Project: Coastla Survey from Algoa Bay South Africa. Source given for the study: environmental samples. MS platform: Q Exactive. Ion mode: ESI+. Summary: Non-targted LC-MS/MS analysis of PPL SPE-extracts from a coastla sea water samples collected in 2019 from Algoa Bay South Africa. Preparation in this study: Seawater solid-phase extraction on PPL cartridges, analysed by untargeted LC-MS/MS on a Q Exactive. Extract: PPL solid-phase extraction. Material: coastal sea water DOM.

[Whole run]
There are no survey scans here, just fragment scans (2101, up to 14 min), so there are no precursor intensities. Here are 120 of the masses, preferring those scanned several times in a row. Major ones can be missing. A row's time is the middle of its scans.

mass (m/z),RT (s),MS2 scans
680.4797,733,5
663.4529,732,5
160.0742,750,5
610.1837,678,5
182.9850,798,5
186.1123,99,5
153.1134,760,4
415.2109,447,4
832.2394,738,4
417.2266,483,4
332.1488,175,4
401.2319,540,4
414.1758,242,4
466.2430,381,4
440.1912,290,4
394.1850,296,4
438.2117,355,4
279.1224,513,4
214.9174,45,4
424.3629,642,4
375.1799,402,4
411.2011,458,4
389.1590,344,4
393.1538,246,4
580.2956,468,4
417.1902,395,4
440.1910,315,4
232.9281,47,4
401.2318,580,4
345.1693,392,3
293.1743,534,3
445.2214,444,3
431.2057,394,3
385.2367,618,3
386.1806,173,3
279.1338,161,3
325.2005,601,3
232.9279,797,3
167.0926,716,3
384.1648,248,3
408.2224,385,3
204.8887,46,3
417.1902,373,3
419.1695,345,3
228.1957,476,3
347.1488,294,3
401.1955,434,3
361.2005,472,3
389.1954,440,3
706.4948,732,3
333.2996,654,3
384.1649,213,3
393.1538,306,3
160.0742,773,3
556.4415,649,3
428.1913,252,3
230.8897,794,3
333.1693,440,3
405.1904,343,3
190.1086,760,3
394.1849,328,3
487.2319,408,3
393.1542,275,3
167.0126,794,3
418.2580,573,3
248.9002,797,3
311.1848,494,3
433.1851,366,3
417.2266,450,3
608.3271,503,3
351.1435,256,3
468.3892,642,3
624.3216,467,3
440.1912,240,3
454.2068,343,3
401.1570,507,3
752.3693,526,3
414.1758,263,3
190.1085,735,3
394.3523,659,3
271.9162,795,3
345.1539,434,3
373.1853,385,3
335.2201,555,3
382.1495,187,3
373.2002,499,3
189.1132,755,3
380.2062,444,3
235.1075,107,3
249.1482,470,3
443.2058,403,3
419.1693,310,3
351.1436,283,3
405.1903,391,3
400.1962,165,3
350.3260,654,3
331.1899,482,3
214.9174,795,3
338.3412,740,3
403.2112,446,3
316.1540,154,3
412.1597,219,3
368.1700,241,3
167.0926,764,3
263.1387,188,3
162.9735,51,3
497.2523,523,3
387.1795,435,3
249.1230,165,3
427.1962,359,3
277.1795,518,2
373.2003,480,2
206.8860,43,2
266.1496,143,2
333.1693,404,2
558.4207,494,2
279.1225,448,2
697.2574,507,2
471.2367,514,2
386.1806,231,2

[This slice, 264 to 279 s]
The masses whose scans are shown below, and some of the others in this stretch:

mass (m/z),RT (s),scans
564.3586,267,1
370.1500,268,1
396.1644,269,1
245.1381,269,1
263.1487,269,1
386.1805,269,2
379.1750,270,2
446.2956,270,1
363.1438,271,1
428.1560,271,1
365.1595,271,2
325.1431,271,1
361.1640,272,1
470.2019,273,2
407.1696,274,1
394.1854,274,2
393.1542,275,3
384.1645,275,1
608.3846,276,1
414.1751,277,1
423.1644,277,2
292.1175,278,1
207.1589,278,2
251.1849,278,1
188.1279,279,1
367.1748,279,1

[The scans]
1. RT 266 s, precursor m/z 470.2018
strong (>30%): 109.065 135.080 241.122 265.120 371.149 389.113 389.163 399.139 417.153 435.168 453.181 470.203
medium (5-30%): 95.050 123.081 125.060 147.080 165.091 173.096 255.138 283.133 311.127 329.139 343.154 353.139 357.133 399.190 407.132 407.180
Ion formula C22H32NO10+; adduct and structure open.
Assigned peaks: 95.050 C6H7O+; 109.065 C7H9O+; 123.081 C8H11O+; 125.060 C7H9O2+; 135.080 C9H11O+; 147.080 C10H11O+; 165.091 C10H13O2+; 173.096 C12H13O+; 241.122 C16H17O2+; 255.138 C17H19O2+; 311.127 C19H19O4+; 329.139 C19H21O5+; 343.154 C20H23O5+; 353.139 C21H21O5+; 357.133 C20H21O6+; 371.149 C21H23O6+; 399.190 C19H29NO8+•; 407.180 C17H29NO10+•; 470.203 C22H32NO10+ (precursor)

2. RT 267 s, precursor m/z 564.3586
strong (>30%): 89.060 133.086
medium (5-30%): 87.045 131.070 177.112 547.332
C24H50O13, seen as [M+NH4]+. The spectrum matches dodecaethylene glycol, OCCOCCOCCOCCOCCOCCOCCOCCOCCOCCOCCOCCO (MSI level 2). Belongs to Organic oxygen compounds / Organooxygen compounds.
Assigned peaks: 87.045 C4H7O2+; 89.060 C4H9O2+ from *CCOCCO; 131.070 C6H11O3+; 133.086 C6H13O3+ from *CCOCCOCCO; 177.112 C8H17O4+ from *CCOCCOCCOCCO; 547.332 C24H51O13+ loss of NH3

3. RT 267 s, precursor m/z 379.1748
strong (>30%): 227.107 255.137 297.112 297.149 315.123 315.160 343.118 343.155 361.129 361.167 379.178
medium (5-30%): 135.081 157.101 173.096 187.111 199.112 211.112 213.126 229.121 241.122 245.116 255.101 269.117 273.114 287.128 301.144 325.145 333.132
Ion C20H27O7+, likely [M+H]+ of C20H26O7; structure open.
Assigned peaks: 135.081 C9H11O+; 157.101 C12H13+; 173.096 C12H13O+; 187.111 C13H15O+; 199.112 C14H15O+; 211.112 C15H15O+; 227.107 C15H15O2+; 241.122 C16H17O2+; 255.137 C17H19O2+; 269.117 C17H17O3+; 287.128 C17H19O4+ loss of C3H8O3; 297.112 C18H17O4+; 297.149 C19H21O3+; 301.144 C18H21O4+ loss of C2H6O3; 315.123 C18H19O5+; 315.160 C19H23O4+ loss of CH2O2 + H2O; 325.145 C20H21O4+ loss of 3 H2O; 343.155 C20H23O5+ loss of 2 H2O; 379.178 C20H27O7+ (precursor)

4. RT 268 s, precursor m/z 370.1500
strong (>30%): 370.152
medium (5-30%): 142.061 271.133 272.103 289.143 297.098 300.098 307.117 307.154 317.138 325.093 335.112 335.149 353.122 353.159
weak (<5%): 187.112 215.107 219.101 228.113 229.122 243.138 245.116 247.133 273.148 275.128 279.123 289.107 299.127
Likely calcium adduct ion: CaC12H27N4O5Na+.

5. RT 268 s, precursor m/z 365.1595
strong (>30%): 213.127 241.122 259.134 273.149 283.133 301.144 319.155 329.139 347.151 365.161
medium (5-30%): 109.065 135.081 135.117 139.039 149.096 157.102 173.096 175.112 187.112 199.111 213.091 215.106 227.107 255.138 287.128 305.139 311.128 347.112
Ion C19H25O7+, likely [M+H]+ of C19H24O7; structure open.
Assigned peaks: 109.065 C7H9O+; 135.081 C9H11O+; 135.117 C10H15+; 139.039 C7H7O3+; 149.096 C10H13O+; 157.102 C12H13+; 173.096 C12H13O+; 175.112 C12H15O+; 187.112 C13H15O+; 199.111 C14H15O+; 213.091 C14H13O2+; 213.127 C15H17O+; 215.106 C14H15O2+; 227.107 C15H15O2+; 241.122 C16H17O2+; 255.138 C17H19O2+; 259.134 C16H19O3+; 273.149 C17H21O3+ loss of C2H4O4; 283.133 C18H19O3+; 287.128 C17H19O4+ loss of C2H6O3; 301.144 C18H21O4+ loss of CH2O2 + H2O; 305.139 C17H21O5+ loss of C2H4O2; 311.128 C19H19O4+ loss of 3 H2O; 319.155 C18H23O5+ loss of CH2O2; 329.139 C19H21O5+ loss of 2 H2O; 365.161 C19H25O7+ (precursor)

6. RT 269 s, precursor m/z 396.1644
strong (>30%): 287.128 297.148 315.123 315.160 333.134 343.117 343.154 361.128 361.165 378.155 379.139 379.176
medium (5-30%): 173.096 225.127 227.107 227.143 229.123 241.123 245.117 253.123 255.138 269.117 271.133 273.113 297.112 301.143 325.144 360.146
Ion formula C19H26NO8+; adduct and structure open.
Assigned peaks: 173.096 C12H13O+; 225.127 C16H17O+; 227.107 C15H15O2+; 227.143 C16H19O+; 229.123 C15H17O2+; 241.123 C16H17O2+; 245.117 C15H17O3+; 253.123 C17H17O2+; 255.138 C17H19O2+; 269.117 C17H17O3+; 271.133 C17H19O3+; 273.113 C16H17O4+; 287.128 C17H19O4+; 297.112 C18H17O4+; 301.143 C18H21O4+ loss of CH5NO4; 315.123 C18H19O5+; 333.134 C18H21O6+ loss of CH5NO2; 343.117 C19H19O6+ loss of 2 H2O + NH3; 361.128 C19H21O7+ loss of H2O + NH3; 378.155 C19H24NO7+ loss of H2O; 379.139 C19H23O8+ loss of NH3

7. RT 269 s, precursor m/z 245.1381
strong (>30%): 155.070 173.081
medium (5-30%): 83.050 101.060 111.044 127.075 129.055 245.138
Ion formula C12H21O5+; adduct and structure open.
Assigned peaks: 83.050 C5H7O+; 101.060 C5H9O2+; 111.044 C6H7O2+; 127.075 C7H11O2+; 129.055 C6H9O3+; 155.070 C8H11O3+ loss of C4H10O2; 173.081 C8H13O4+ loss of C4H8O; 245.138 C12H21O5+ (precursor)

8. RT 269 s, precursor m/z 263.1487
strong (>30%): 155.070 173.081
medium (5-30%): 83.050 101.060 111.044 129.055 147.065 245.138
Ion C12H23O6+, likely [M+H]+ of C12H22O6; structure open. Likely class: Fatty Acyls.
Assigned peaks: 83.050 C5H7O+; 101.060 C5H9O2+; 111.044 C6H7O2+; 129.055 C6H9O3+; 147.065 C6H11O4+; 173.081 C8H13O4+ loss of C4H10O2; 245.138 C12H21O5+ loss of H2O

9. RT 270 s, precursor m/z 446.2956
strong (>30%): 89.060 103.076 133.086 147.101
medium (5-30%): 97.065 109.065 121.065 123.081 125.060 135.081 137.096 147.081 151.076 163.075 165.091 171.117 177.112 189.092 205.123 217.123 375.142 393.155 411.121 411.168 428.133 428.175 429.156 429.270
Ion C19H44NO10+, likely [M+NH4]+ of C19H40O10; structure open.
Assigned peaks: 89.060 C4H9O2+; 97.065 C6H9O+; 103.076 C5H11O2+; 109.065 C7H9O+; 121.065 C8H9O+; 123.081 C8H11O+; 125.060 C7H9O2+; 133.086 C6H13O3+; 135.081 C9H11O+; 137.096 C9H13O+; 147.081 C10H11O+; 147.101 C7H15O3+; 151.076 C9H11O2+; 163.075 C10H11O2+; 165.091 C10H13O2+; 171.117 C13H15+; 177.112 C8H17O4+; 189.092 C12H13O2+; 205.123 C13H17O2+; 217.123 C14H17O2+; 429.270 C19H41O10+ loss of NH3
Structure candidates for C19H40O10 [M+NH4]+, most likely first: 38% nonaethylene glycol monomethyl ether, COCCOCCOCCOCCOCCOCCOCCOCCOCCO; 62% not listed

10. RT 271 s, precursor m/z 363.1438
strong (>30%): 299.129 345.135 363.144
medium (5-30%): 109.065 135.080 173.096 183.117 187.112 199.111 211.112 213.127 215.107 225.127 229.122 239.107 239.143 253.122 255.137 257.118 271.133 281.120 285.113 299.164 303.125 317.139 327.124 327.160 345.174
Ion C19H23O7+, likely [M+H]+ of C19H22O7; structure open.
Assigned peaks: 109.065 C7H9O+; 135.080 C9H11O+; 173.096 C12H13O+; 183.117 C14H15+; 187.112 C13H15O+; 199.111 C14H15O+; 211.112 C15H15O+; 213.127 C15H17O+; 215.107 C14H15O2+; 225.127 C16H17O+; 229.122 C15H17O2+; 239.107 C16H15O2+; 239.143 C17H19O+; 253.122 C17H17O2+; 257.118 C16H17O3+; 271.133 C17H19O3+ loss of C2H4O4; 285.113 C17H17O4+ loss of C2H6O3; 299.129 C18H19O4+ loss of CH2O2 + H2O; 317.139 C18H21O5+ loss of CH2O2; 327.124 C19H19O5+ loss of 2 H2O; 363.144 C19H23O7+ (precursor)

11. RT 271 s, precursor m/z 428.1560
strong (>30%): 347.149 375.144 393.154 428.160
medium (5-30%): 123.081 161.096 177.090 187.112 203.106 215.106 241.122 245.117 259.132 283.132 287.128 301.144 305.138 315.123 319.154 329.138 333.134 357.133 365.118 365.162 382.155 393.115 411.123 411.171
Small ions: 161.096 C11H13O+, 123.081 C8H11O+.

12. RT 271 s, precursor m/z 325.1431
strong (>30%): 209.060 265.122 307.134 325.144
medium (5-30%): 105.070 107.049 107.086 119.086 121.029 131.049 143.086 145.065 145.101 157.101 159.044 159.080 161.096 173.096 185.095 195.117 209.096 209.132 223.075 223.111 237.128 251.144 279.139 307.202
Ion formula C20H21O4+; adduct and structure open.
Assigned peaks: 105.070 C8H9+; 107.049 C7H7O+; 107.086 C8H11+; 119.086 C9H11+; 121.029 C7H5O2+; 131.049 C9H7O+; 143.086 C11H11+; 145.065 C10H9O+; 145.101 C11H13+; 157.101 C12H13+; 159.044 C10H7O2+; 159.080 C11H11O+; 161.096 C11H13O+; 173.096 C12H13O+; 195.117 C15H15+; 209.060 C14H9O2+; 209.096 C15H13O+; 209.132 C16H17+; 223.075 C15H11O2+; 223.111 C16H15O+; 237.128 C17H17O+ loss of C3H4O3; 251.144 C18H19O+ loss of C2H2O3; 265.122 C18H17O2+ loss of C2H4O2; 279.139 C19H19O2+ loss of CH2O2; 307.134 C20H19O3+ loss of H2O; 325.144 C20H21O4+ (precursor)

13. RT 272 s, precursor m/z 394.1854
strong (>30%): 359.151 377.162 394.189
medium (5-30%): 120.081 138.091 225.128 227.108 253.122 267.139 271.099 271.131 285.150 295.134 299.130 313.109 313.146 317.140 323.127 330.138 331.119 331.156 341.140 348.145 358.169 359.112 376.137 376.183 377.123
Ion formula C20H28NO7+; adduct and structure open.

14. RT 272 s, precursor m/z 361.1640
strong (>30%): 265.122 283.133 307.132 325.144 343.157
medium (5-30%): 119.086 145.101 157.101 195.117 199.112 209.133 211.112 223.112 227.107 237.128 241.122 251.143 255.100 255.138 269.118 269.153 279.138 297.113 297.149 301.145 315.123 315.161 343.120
Ion formula C20H25O6+; adduct and structure open.
Assigned peaks: 119.086 C9H11+; 145.101 C11H13+; 157.101 C12H13+; 195.117 C15H15+; 199.112 C14H15O+; 209.133 C16H17+; 211.112 C15H15O+; 223.112 C16H15O+; 227.107 C15H15O2+; 237.128 C17H17O+; 241.122 C16H17O2+; 251.143 C18H19O+; 255.138 C17H19O2+; 265.122 C18H17O2+; 269.118 C17H17O3+ loss of C3H8O3; 269.153 C18H21O2+ loss of C2H4O4; 279.138 C19H19O2+; 283.133 C18H19O3+ loss of C2H6O3; 297.113 C18H17O4+; 297.149 C19H21O3+ loss of CH2O2 + H2O; 307.132 C20H19O3+ loss of 3 H2O; 315.123 C18H19O5+ loss of C2H6O; 325.144 C20H21O4+ loss of 2 H2O

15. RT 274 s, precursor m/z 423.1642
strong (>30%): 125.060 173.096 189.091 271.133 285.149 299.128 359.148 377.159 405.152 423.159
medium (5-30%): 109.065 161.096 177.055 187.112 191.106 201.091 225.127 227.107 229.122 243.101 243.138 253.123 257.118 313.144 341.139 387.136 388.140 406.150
Mass differences fit CH2O2 to 377.159, CH2O2 + H2O to 359.148, C6H12O6 to 243.101. Small ions: 173.096 C12H13O+, 161.096 C11H13O+, 125.060 C7H9O2+, 109.065 C7H9O+.

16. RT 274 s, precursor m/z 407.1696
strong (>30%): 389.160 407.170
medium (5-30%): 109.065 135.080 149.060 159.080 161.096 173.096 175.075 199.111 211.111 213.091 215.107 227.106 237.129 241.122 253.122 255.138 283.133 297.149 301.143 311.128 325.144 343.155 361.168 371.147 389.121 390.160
Ion C21H27O8+, likely [M+H]+ of C21H26O8; structure open.
Assigned peaks: 109.065 C7H9O+; 135.080 C9H11O+; 149.060 C9H9O2+; 159.080 C11H11O+; 161.096 C11H13O+; 173.096 C12H13O+; 175.075 C11H11O2+; 199.111 C14H15O+; 211.111 C15H15O+; 213.091 C14H13O2+; 215.107 C14H15O2+; 227.106 C15H15O2+; 241.122 C16H17O2+; 253.122 C17H17O2+; 255.138 C17H19O2+; 283.133 C18H19O3+; 297.149 C19H21O3+; 301.143 C18H21O4+; 311.128 C19H19O4+; 325.144 C20H21O4+; 343.155 C20H23O5+ loss of CH2O2 + H2O; 389.160 C21H25O7+ loss of H2O; 407.170 C21H27O8+ (precursor)

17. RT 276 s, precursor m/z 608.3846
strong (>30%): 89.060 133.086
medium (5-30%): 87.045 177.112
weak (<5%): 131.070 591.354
[M+NH4]+ of C26H54O14. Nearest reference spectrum HO-PEG13-OH, OCCOCCOCCOCCOCCOCCOCCOCCOCCOCCOCCOCCOCCO; the fit is partial, so an isomer is as likely.
Assigned peaks: 87.045 C4H7O2+; 89.060 C4H9O2+; 133.086 C6H13O3+; 177.112 C8H17O4+

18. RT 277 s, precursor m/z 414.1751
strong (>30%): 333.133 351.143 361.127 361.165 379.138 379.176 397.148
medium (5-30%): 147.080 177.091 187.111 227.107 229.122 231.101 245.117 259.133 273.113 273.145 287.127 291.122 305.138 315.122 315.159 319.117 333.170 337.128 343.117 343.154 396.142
Ion C19H28NO9+, likely [M+NH4]+ of C19H24O9; structure open.

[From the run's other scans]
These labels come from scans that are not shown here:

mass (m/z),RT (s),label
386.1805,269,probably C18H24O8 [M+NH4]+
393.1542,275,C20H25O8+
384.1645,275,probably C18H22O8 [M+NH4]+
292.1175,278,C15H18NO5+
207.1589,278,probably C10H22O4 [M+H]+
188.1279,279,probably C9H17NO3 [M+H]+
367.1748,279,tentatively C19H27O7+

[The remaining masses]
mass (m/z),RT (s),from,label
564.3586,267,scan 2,"putatively dodecaethylene glycol, C24H50O13 [M+NH4]+, usually a lab contaminant"
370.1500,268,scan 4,probably a calcium adduct ion
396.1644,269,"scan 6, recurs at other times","C19H26NO8+ (perhaps background, or a peak's tail)"
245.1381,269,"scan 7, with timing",probably [M+H-H2O]+ of the molecule that gives 263.1487 (C12H22O6)
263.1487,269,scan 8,probably C12H22O6 [M+H]+
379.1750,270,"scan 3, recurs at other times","probably C20H26O7 [M+H]+ (perhaps background, or a peak's tail)"
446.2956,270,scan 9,probably C19H40O10 [M+NH4]+
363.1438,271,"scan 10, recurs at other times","probably C19H22O7 [M+H]+ (perhaps background, or a peak's tail)"
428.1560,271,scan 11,unknown
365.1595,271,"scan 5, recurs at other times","probably C19H24O7 [M+H]+ (perhaps background, or a peak's tail)"
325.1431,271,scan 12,C20H21O4+
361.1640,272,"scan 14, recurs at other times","C20H25O6+ (perhaps background, or a peak's tail)"
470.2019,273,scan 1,C22H32NO10+
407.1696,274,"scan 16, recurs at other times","probably C21H26O8 [M+H]+ (perhaps background, or a peak's tail)"
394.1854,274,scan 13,probably C20H28NO7+
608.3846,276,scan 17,"tentatively HO-PEG13-OH or an isomer, C26H54O14 [M+NH4]+, usually a lab contaminant"
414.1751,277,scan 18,probably C19H24O9 [M+NH4]+
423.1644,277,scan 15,unknown
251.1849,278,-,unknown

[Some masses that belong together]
- At 269 s, 2 masses probably come from one molecule, C12H22O6: 263.1487 [M+H]+ and 245.1381 [M+H-H2O]+.